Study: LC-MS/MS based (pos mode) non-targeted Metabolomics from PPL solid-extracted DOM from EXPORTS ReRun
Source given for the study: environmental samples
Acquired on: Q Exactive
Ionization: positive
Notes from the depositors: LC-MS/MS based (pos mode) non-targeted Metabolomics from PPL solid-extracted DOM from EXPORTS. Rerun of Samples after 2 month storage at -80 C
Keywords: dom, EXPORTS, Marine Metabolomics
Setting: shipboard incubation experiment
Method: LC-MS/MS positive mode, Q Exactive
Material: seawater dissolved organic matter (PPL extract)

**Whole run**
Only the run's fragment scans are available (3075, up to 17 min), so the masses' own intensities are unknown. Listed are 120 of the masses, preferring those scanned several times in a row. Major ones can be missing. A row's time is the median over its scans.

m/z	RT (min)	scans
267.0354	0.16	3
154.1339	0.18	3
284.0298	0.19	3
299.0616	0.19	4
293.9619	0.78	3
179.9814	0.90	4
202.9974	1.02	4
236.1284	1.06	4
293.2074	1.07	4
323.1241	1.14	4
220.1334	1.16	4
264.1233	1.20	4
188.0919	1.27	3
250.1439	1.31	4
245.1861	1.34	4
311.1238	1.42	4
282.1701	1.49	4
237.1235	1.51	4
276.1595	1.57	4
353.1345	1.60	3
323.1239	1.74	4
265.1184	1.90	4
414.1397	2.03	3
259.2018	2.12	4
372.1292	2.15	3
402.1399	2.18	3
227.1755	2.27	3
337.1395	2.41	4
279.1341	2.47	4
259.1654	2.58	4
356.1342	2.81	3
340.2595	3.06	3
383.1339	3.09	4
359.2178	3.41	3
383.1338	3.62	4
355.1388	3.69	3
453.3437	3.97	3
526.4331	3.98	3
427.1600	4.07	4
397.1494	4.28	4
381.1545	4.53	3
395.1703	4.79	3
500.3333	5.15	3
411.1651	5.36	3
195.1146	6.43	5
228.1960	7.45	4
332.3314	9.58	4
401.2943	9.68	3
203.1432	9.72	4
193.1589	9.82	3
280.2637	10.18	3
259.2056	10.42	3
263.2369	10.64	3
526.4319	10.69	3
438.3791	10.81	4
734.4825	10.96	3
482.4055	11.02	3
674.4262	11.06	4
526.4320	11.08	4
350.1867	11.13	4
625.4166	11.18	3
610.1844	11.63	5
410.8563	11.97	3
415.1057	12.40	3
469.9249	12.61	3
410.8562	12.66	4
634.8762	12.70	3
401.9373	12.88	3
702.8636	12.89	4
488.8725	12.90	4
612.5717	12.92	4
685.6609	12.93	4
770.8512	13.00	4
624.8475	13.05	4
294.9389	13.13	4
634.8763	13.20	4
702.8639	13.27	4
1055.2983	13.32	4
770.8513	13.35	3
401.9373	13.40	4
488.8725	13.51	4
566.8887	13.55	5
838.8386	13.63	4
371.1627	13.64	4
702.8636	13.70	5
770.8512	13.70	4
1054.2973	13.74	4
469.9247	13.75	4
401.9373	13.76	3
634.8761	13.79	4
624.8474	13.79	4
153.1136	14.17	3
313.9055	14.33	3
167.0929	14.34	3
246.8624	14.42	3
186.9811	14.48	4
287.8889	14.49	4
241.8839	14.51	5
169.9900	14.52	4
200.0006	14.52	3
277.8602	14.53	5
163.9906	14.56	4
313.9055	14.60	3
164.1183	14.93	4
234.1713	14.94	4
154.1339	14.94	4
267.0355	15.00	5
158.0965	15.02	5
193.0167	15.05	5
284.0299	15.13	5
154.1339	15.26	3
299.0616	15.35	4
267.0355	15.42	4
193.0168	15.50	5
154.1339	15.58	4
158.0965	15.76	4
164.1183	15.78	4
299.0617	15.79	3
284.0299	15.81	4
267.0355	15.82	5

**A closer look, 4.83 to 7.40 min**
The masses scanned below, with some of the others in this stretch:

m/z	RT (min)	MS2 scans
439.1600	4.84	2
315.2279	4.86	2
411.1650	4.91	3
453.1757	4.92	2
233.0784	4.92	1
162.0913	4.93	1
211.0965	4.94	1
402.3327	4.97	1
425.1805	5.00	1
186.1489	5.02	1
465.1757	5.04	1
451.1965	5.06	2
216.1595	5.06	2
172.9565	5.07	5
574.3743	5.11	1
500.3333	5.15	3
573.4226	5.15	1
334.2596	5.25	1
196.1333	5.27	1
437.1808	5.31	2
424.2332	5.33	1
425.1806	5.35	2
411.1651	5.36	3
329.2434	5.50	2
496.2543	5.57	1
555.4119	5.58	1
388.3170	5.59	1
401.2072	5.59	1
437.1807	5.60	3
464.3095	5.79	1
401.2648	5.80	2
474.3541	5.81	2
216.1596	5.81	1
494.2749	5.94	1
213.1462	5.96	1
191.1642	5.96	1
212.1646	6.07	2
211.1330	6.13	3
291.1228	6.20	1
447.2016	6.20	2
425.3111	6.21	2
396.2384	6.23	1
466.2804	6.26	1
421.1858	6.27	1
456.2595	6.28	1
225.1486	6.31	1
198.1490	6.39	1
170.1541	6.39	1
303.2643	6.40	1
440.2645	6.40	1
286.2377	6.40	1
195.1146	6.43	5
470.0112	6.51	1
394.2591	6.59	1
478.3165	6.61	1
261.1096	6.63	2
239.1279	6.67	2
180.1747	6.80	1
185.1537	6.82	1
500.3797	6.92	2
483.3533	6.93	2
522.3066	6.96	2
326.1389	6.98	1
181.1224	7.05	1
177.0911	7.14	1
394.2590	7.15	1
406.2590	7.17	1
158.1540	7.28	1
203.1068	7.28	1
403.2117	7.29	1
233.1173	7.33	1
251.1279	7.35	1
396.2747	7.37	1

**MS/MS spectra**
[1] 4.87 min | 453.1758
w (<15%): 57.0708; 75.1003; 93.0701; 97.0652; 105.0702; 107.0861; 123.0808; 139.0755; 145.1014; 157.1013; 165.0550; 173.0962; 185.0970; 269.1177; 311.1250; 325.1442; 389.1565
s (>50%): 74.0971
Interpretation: Tentative composition C22H29O10+. Another ion of the same compound would help confirm this. Some main peaks are unassigned, so the spectrum may be mixed.

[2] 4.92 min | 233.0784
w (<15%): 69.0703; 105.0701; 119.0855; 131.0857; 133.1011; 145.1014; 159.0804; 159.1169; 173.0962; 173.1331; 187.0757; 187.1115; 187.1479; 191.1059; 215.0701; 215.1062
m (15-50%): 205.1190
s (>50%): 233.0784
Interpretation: C11H14NaO4+; most likely C11H14O4 as [M+Na]+. No structure assigned.
Peaks:
- 69.0703: C5H9+
- 105.0701: C8H9+
- 119.0855: C9H11+
- 131.0857: C10H11+
- 159.0804: C11H11O+
- 233.0784: precursor

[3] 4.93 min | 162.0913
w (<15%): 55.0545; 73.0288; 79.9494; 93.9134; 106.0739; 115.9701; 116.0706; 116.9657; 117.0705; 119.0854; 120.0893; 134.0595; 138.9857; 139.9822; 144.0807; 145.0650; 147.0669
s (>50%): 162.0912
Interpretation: C10H12NO+; most likely C10H11NO as [M+H]+. No structure assigned.
Peaks:
- 55.0545: C4H7+
- 117.0705: C9H9+
- 119.0854: C9H11+
- 134.0595: C8H8NO+
- 144.0807: C10H10N+
- 145.0650: C10H9O+
- 162.0912: precursor

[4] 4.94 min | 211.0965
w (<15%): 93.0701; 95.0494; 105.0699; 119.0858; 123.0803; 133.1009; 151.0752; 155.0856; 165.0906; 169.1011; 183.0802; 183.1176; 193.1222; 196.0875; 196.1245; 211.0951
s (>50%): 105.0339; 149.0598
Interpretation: Appears at about the same time as scan 2, and together they fit one molecule, C11H14O4, as [M+Na]+ there and [M+H]+ here. Tentatively 2-(2-Hydroxyethoxy)ethyl benzoate, O=C(OCCOCCO)c1ccccc1 (C11H14O4, [M+H]+). Class: Benzene and substituted derivatives.
Peaks:
- 105.0339: C7H5O+
- 149.0598: C9H9O2+
- 211.0951: precursor
Structure candidates for C11H14O4 [M+H]+, most likely first:
- 2-(2-Hydroxyethoxy)ethyl benzoate, O=C(OCCOCCO)c1ccccc1: 0.54
- something else: 0.46

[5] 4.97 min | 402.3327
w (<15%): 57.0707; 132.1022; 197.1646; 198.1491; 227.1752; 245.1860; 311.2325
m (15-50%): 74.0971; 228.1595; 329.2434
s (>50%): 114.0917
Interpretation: Tentative composition C21H44N3O4+.
Peaks:
- 74.0971: C4H12N+
- 114.0917: C6H12NO+
- 132.1022: C6H14NO2+
- 197.1646: C11H21N2O+
- 227.1752: C12H23N2O2+
- 228.1595: C12H22NO3+
- 245.1860: C12H25N2O3+

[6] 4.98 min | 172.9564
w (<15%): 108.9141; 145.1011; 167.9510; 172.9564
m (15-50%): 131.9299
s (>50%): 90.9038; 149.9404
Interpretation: Likely inorganic or metal-containing ion.

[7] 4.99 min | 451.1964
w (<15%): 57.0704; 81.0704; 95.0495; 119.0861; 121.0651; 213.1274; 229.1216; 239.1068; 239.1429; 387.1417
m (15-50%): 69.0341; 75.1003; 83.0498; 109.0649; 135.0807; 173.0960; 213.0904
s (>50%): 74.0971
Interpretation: Tentative composition C23H31O9+.
Peaks:
- 57.0704: C4H9+
- 69.0341: C4H5O+
- 81.0704: C6H9+
- 83.0498: C5H7O+
- 95.0495: C6H7O+
- 109.0649: C7H9O+
- 119.0861: C9H11+
- 121.0651: C8H9O+
- 135.0807: C9H11O+
- 173.0960: C12H13O+
- 213.1274: C15H17O+
- 239.1068: C16H15O2+
- 239.1429: C17H19O+
Structure candidates for C23H30O9 [M+H]+, most likely first:
- C=C(C)C(=O)OC1CC(C)(O)C2(OCC)CCC(C)(C=C3OC(=O)C(COC(C)=O)=C31)O2: 0.14
- something else: 0.86

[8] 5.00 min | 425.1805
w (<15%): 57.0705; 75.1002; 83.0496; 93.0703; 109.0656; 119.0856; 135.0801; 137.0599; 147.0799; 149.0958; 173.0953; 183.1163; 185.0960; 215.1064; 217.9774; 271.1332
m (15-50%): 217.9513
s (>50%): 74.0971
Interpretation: Tentative composition C21H29O9+. A better scan would help confirm this. Some main peaks are unassigned, so the spectrum may be mixed.

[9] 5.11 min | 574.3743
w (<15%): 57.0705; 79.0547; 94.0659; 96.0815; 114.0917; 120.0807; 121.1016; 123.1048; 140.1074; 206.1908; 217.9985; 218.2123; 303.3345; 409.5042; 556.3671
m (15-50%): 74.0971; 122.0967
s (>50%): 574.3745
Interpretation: Tentative composition C33H52NO7+. Another ion of the same compound would help confirm this.
Peaks:
- 57.0705: C4H9+
- 74.0971: C4H12N+
- 79.0547: C6H7+
- 94.0659: C6H8N+
- 96.0815: C6H10N+
- 114.0917: C6H12NO+
- 120.0807: C8H10N+
- 121.1016: C9H13+
- 122.0967: C8H12N+
- 140.1074: C8H14NO+
- 206.1908: C14H24N+
- 218.2123: C12H28NO2+
- 574.3745: precursor

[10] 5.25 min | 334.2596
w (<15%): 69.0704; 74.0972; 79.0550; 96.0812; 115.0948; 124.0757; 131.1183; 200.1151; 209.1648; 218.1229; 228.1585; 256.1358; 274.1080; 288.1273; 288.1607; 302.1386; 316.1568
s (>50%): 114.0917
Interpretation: Small ions: 114.0917 C6H12NO+, 96.0812 C6H10N+. Candidate ion formulas, none certain: C17H36NO5+, score 0.17. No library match.

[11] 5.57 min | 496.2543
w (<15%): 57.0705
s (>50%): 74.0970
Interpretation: Tentative composition C25H38NO9+.
Peaks:
- 57.0705: C4H9+
- 74.0970: C4H12N+

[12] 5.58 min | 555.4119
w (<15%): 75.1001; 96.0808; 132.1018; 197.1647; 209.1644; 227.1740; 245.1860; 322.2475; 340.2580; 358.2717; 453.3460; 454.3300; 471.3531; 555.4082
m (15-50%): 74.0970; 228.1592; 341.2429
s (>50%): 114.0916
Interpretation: C29H55N4O6+; most likely C29H54N4O6 as [M+H]+. No structure assigned.
Peaks:
- 74.0970: C4H12N+
- 96.0808: C6H10N+
- 114.0916: C6H12NO+
- 132.1018: C6H14NO2+
- 245.1860: C12H25N2O3+
- 358.2717: C18H36N3O4+
- 453.3460: C24H45N4O4+
- 454.3300: C24H44N3O5+
- 555.4082: precursor
Structure candidates for C29H54N4O6 [M+H]+, most likely first:
- CCCCC(=O)NCCCCCC(=O)NCCCCCC(=O)NCCCCCC(=O)NCCCCCC(=O)O (in silico): 0.16
- something else: 0.84

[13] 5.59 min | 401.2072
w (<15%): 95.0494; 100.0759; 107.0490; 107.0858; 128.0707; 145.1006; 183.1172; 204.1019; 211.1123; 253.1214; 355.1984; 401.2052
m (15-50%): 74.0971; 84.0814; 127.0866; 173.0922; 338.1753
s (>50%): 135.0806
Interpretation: C22H29N2O5+; most likely C22H28N2O5 as [M+H]+. No structure assigned.
Peaks:
- 74.0971: C4H12N+
- 84.0814: C5H10N+
- 95.0494: C6H7O+
- 100.0759: C5H10NO+
- 107.0490: C7H7O+
- 107.0858: C8H11+
- 127.0866: C6H11N2O+
- 128.0707: C6H10NO2+
- 135.0806: C9H11O+
- 173.0922: C7H13N2O3+
- 183.1172: C14H15+
- 204.1019: C12H14NO2+
- 211.1123: C15H15O+
- 338.1753: C21H24NO3+
- 401.2052: precursor
Structure candidates for C22H28N2O5 [M+H]+, most likely first:
- CC(C)(c1ccc(O)cc1)c1ccc(OC(=O)NCCCCC(N)C(=O)O)cc1 (in silico): 0.21
- something else: 0.79

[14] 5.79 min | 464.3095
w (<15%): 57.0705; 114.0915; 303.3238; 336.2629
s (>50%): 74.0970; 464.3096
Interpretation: C23H43N3NaO5+; most likely C23H43N3O5 as [M+Na]+. No structure assigned. Another ion of the same compound would help confirm this.
Peaks:
- 57.0705: C4H9+
- 74.0970: C4H12N+
- 114.0915: C6H12NO+
- 336.2629: C17H35N3NaO2+
- 464.3096: precursor

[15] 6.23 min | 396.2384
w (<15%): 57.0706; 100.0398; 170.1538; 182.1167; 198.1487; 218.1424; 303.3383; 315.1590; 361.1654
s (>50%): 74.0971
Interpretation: Composition C21H34NO6+; not identified further. Another ion of the same compound would help confirm this.
Peaks:
- 57.0706: C4H9+
- 74.0971: C4H12N+
- 170.1538: C10H20NO+
- 198.1487: C11H20NO2+

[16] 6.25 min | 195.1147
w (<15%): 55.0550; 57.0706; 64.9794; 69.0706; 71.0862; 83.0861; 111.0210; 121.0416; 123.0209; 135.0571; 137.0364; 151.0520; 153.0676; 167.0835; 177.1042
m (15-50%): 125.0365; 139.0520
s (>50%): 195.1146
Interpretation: C8H20O3P+; most likely C8H19O3P as [M+H]+. No structure assigned.
Peaks:
- 55.0550: C4H7+
- 57.0706: C4H9+
- 69.0706: C5H9+
- 71.0862: C5H11+
- 83.0861: C6H11+
- 111.0210: C2H8O3P+
- 123.0209: C3H8O3P+
- 125.0365: C3H10O3P+
- 137.0364: C4H10O3P+
- 139.0520: C4H12O3P+
- 151.0520: C5H12O3P+
- 153.0676: C5H14O3P+
- 167.0835: C6H16O3P+
- 195.1146: precursor
Structure candidates for C8H19O3P [M+H]+, most likely first:
- Octylphosphonic acid, CCCCCCCCP(=O)(O)O: 0.27
- something else: 0.73

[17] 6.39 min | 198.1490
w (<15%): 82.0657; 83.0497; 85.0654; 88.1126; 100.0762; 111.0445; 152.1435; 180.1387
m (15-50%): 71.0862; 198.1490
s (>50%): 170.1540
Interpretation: Composition C11H20NO2+; not identified further. Possibly formed in the source.
Peaks:
- 71.0862: C5H11+
- 85.0654: C5H9O+
- 88.1126: C5H14N+
- 152.1435: C10H18N+
- 170.1540: C10H20NO+
- 198.1490: precursor

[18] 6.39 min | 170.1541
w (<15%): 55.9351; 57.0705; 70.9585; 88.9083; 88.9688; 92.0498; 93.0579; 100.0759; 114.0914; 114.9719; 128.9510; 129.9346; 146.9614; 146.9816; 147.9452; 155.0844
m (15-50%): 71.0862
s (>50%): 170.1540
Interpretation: Composition C10H20NO+; not identified further. Possibly formed in the source.
Peaks:
- 57.0705: C4H9+
- 71.0862: C5H11+
- 100.0759: C5H10NO+
- 114.0914: C6H12NO+
- 170.1540: precursor

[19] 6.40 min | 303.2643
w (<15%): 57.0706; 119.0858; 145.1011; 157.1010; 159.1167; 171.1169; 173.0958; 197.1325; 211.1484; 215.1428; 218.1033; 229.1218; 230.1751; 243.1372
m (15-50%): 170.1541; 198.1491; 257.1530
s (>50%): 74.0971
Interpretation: Composition C16H35N2O3+; not identified further. Another ion of the same compound would help confirm this.
Peaks:
- 57.0706: C4H9+
- 74.0971: C4H12N+
- 119.0858: C9H11+
- 145.1011: C11H13+
- 157.1010: C12H13+
- 159.1167: C12H15+
- 170.1541: C10H20NO+
- 230.1751: C12H24NO3+

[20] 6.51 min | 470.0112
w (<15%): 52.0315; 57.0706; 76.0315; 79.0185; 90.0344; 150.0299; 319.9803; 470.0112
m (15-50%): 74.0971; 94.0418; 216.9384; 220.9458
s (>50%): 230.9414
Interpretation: Putatively Iodonitrotetrazolium (C19H13IN5O2, [M]+): O=[N+]([O-])c1ccc(-[n+]2nc(-c3ccccc3)nn2-c2ccc(I)cc2)cc1 A positional isomer or stereoisomer could give the same spectrum.

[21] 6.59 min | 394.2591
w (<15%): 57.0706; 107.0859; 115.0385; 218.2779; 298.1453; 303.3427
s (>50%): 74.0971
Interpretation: Composition C22H36NO5+; not identified further.
Peaks:
- 57.0706: C4H9+
- 74.0971: C4H12N+

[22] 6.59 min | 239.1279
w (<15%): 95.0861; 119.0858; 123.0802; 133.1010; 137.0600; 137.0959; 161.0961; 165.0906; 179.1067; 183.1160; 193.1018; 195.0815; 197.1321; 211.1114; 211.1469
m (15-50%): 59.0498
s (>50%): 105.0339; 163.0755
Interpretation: C13H19O4+; most likely C13H18O4 as [M+H]+. No structure assigned. Class: Benzene and substituted derivatives.
Peaks:
- 59.0498: C3H7O+
- 95.0861: C7H11+
- 105.0339: C7H5O+
- 119.0858: C9H11+
- 123.0802: C8H11O+
- 133.1010: C10H13+
- 137.0600: C8H9O2+
- 137.0959: C9H13O+
- 161.0961: C11H13O+
- 163.0755: C10H11O2+
- 165.0906: C10H13O2+
- 179.1067: C11H15O2+
Structure candidates for C13H18O4 [M+H]+, most likely first:
- 1-(2-hydroxypropoxy)propan-2-yl benzoate, CC(O)COCC(C)OC(=O)c1ccccc1: 0.08
- COC(C)OC(C)COC(=O)c1ccccc1 (in silico): 0.04
- something else: 0.88

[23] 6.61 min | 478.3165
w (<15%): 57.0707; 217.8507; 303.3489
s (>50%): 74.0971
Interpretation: Small ions: 74.0971 C4H12N+. Candidate ion formulas, none certain: C27H44NO6+, score 0.39. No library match.

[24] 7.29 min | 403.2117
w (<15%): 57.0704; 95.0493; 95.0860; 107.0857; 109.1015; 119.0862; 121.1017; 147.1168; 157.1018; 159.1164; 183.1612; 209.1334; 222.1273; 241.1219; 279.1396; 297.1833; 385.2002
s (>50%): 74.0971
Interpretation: Tentative composition C23H31O6+. Some main peaks are unassigned, so the spectrum may be mixed.

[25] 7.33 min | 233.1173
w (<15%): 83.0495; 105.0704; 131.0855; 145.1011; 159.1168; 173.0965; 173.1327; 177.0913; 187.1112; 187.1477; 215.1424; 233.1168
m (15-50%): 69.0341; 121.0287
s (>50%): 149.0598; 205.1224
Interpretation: Composition C14H17O3+; not identified further.
Peaks:
- 69.0341: C4H5O+
- 121.0287: C7H5O2+
- 149.0598: C9H9O2+
- 173.0965: C12H13O+
- 177.0913: C11H13O2+
- 205.1224: C13H17O2+
- 233.1168: precursor

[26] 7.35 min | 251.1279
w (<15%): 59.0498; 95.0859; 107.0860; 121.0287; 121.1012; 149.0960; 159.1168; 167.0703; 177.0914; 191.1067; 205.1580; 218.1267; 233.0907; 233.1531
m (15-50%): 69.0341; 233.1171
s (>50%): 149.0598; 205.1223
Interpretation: C14H19O4+; most likely C14H18O4 as [M+H]+. No structure assigned.
Peaks:
- 69.0341: C4H5O+
- 121.0287: C7H5O2+
- 149.0598: C9H9O2+
- 205.1223: C13H17O2+
- 233.1171: C14H17O3+
Structure candidates for C14H18O4 [M+H]+, most likely first:
- 5-(4-ethoxyphenyl)-3-methyl-5-oxopentanoic acid, CCOc1ccc(C(=O)CC(C)CC(=O)O)cc1: 0.22
- 6-(4-ethoxyphenyl)-6-oxohexanoic acid, CCOc1ccc(C(=O)CCCCC(=O)O)cc1: 0.17
- something else: 0.61

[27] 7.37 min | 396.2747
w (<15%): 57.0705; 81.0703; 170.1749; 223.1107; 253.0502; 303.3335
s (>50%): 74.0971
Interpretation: Composition C22H38NO5+; not identified further.
Peaks:
- 57.0705: C4H9+
- 74.0971: C4H12N+

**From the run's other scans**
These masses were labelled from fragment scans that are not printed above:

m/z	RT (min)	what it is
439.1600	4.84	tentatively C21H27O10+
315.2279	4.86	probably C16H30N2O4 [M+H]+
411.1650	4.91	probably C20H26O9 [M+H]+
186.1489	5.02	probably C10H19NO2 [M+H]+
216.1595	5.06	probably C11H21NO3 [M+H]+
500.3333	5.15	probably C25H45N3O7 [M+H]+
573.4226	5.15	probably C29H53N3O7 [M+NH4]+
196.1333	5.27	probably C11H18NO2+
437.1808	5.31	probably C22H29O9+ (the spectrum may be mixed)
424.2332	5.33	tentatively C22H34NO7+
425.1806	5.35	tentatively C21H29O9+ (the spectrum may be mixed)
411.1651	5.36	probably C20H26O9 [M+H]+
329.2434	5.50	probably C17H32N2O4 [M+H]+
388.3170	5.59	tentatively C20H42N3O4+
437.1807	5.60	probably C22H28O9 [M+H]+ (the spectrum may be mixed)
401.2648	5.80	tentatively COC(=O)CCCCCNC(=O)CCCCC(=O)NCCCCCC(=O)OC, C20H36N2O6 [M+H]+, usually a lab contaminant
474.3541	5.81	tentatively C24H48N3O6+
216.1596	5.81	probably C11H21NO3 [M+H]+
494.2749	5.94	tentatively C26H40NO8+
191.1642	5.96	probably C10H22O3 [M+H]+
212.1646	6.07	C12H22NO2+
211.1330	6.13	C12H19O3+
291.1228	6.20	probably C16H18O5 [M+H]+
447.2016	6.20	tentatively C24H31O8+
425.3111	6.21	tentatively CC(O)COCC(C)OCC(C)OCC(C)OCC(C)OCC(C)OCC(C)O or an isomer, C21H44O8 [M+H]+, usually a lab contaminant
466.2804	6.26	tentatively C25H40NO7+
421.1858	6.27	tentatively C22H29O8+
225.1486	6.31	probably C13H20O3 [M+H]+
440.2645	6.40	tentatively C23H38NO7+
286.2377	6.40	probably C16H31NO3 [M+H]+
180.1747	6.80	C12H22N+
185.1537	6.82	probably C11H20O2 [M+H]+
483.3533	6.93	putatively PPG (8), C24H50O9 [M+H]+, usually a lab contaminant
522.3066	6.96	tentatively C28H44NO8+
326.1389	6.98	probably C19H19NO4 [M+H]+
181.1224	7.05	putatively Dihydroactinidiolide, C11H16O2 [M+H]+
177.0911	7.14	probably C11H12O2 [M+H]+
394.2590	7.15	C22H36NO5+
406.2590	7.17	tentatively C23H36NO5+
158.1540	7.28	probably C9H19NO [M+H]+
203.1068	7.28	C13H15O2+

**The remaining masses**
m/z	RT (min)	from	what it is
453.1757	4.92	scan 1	tentatively C22H29O10+ (the spectrum may be mixed)
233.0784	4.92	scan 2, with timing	probably [M+Na]+ of the molecule that gives 211.0965 (tentatively 2-(2-Hydroxyethoxy)ethyl benzoate), usually a lab contaminant
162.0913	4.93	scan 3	probably C10H11NO [M+H]+
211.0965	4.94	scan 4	tentatively 2-(2-Hydroxyethoxy)ethyl benzoate, C11H14O4 [M+H]+, usually a lab contaminant
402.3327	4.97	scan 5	tentatively C21H44N3O4+
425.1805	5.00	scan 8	tentatively C21H29O9+ (the spectrum may be mixed)
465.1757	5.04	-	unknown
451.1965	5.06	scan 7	tentatively C23H31O9+
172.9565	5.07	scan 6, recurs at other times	probably an inorganic or metal-containing ion (perhaps background, or a peak's tail)
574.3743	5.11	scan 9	tentatively C33H52NO7+
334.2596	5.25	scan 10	unknown
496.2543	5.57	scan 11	tentatively C25H38NO9+
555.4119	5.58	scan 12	probably C29H54N4O6 [M+H]+
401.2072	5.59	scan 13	probably C22H28N2O5 [M+H]+
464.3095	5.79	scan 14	probably C23H43N3O5 [M+Na]+
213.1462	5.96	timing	probably [M+Na]+ of the molecule that gives 191.1642 (C10H22O3)
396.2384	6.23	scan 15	probably C21H34NO6+
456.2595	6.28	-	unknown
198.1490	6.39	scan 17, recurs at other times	C11H20NO2+ (perhaps background, or a peak's tail)
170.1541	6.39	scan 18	C10H20NO+
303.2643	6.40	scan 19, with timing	probably [M+NH4]+ of the molecule that gives 286.2377 (C16H31NO3)
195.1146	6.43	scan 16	probably C8H19O3P [M+H]+
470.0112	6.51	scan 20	putatively Iodonitrotetrazolium, C19H13IN5O2 [M]+
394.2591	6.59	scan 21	C22H36NO5+
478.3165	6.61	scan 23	unknown
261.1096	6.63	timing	probably [M+Na]+ of the molecule that gives 239.1279 (C13H18O4)
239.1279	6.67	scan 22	probably C13H18O4 [M+H]+
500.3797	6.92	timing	probably [M+NH4]+ of the molecule that gives 483.3533 (putatively PPG (8)), usually a lab contaminant
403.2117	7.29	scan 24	tentatively C23H31O6+ (the spectrum may be mixed)
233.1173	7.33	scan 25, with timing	probably [M+H-H2O]+ of the molecule that gives 251.1279 (C14H18O4)
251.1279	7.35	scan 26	probably C14H18O4 [M+H]+
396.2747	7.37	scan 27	C22H38NO5+

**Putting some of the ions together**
- At 4.94 min, 2 masses probably come from one molecule, tentatively 2-(2-Hydroxyethoxy)ethyl benzoate (C11H14O4), usually a lab contaminant: 211.0965 [M+H]+ and 233.0784 [M+Na]+.
- At 5.96 min, 2 masses probably come from one molecule, C10H22O3: 191.1642 [M+H]+ and 213.1462 [M+Na]+.
- At 6.40 min, 2 masses probably come from one molecule, C16H31NO3: 286.2377 [M+H]+ and 303.2643 [M+NH4]+.
- At 6.67 min, 2 masses probably come from one molecule, C13H18O4: 239.1279 [M+H]+ and 261.1096 [M+Na]+.
- At 6.93 min, 2 masses probably come from one molecule, putatively PPG (8) (C24H50O9), usually a lab contaminant: 483.3533 [M+H]+ and 500.3797 [M+NH4]+.
- At 7.35 min, 2 masses probably come from one molecule, C14H18O4: 251.1279 [M+H]+ and 233.1173 [M+H-H2O]+.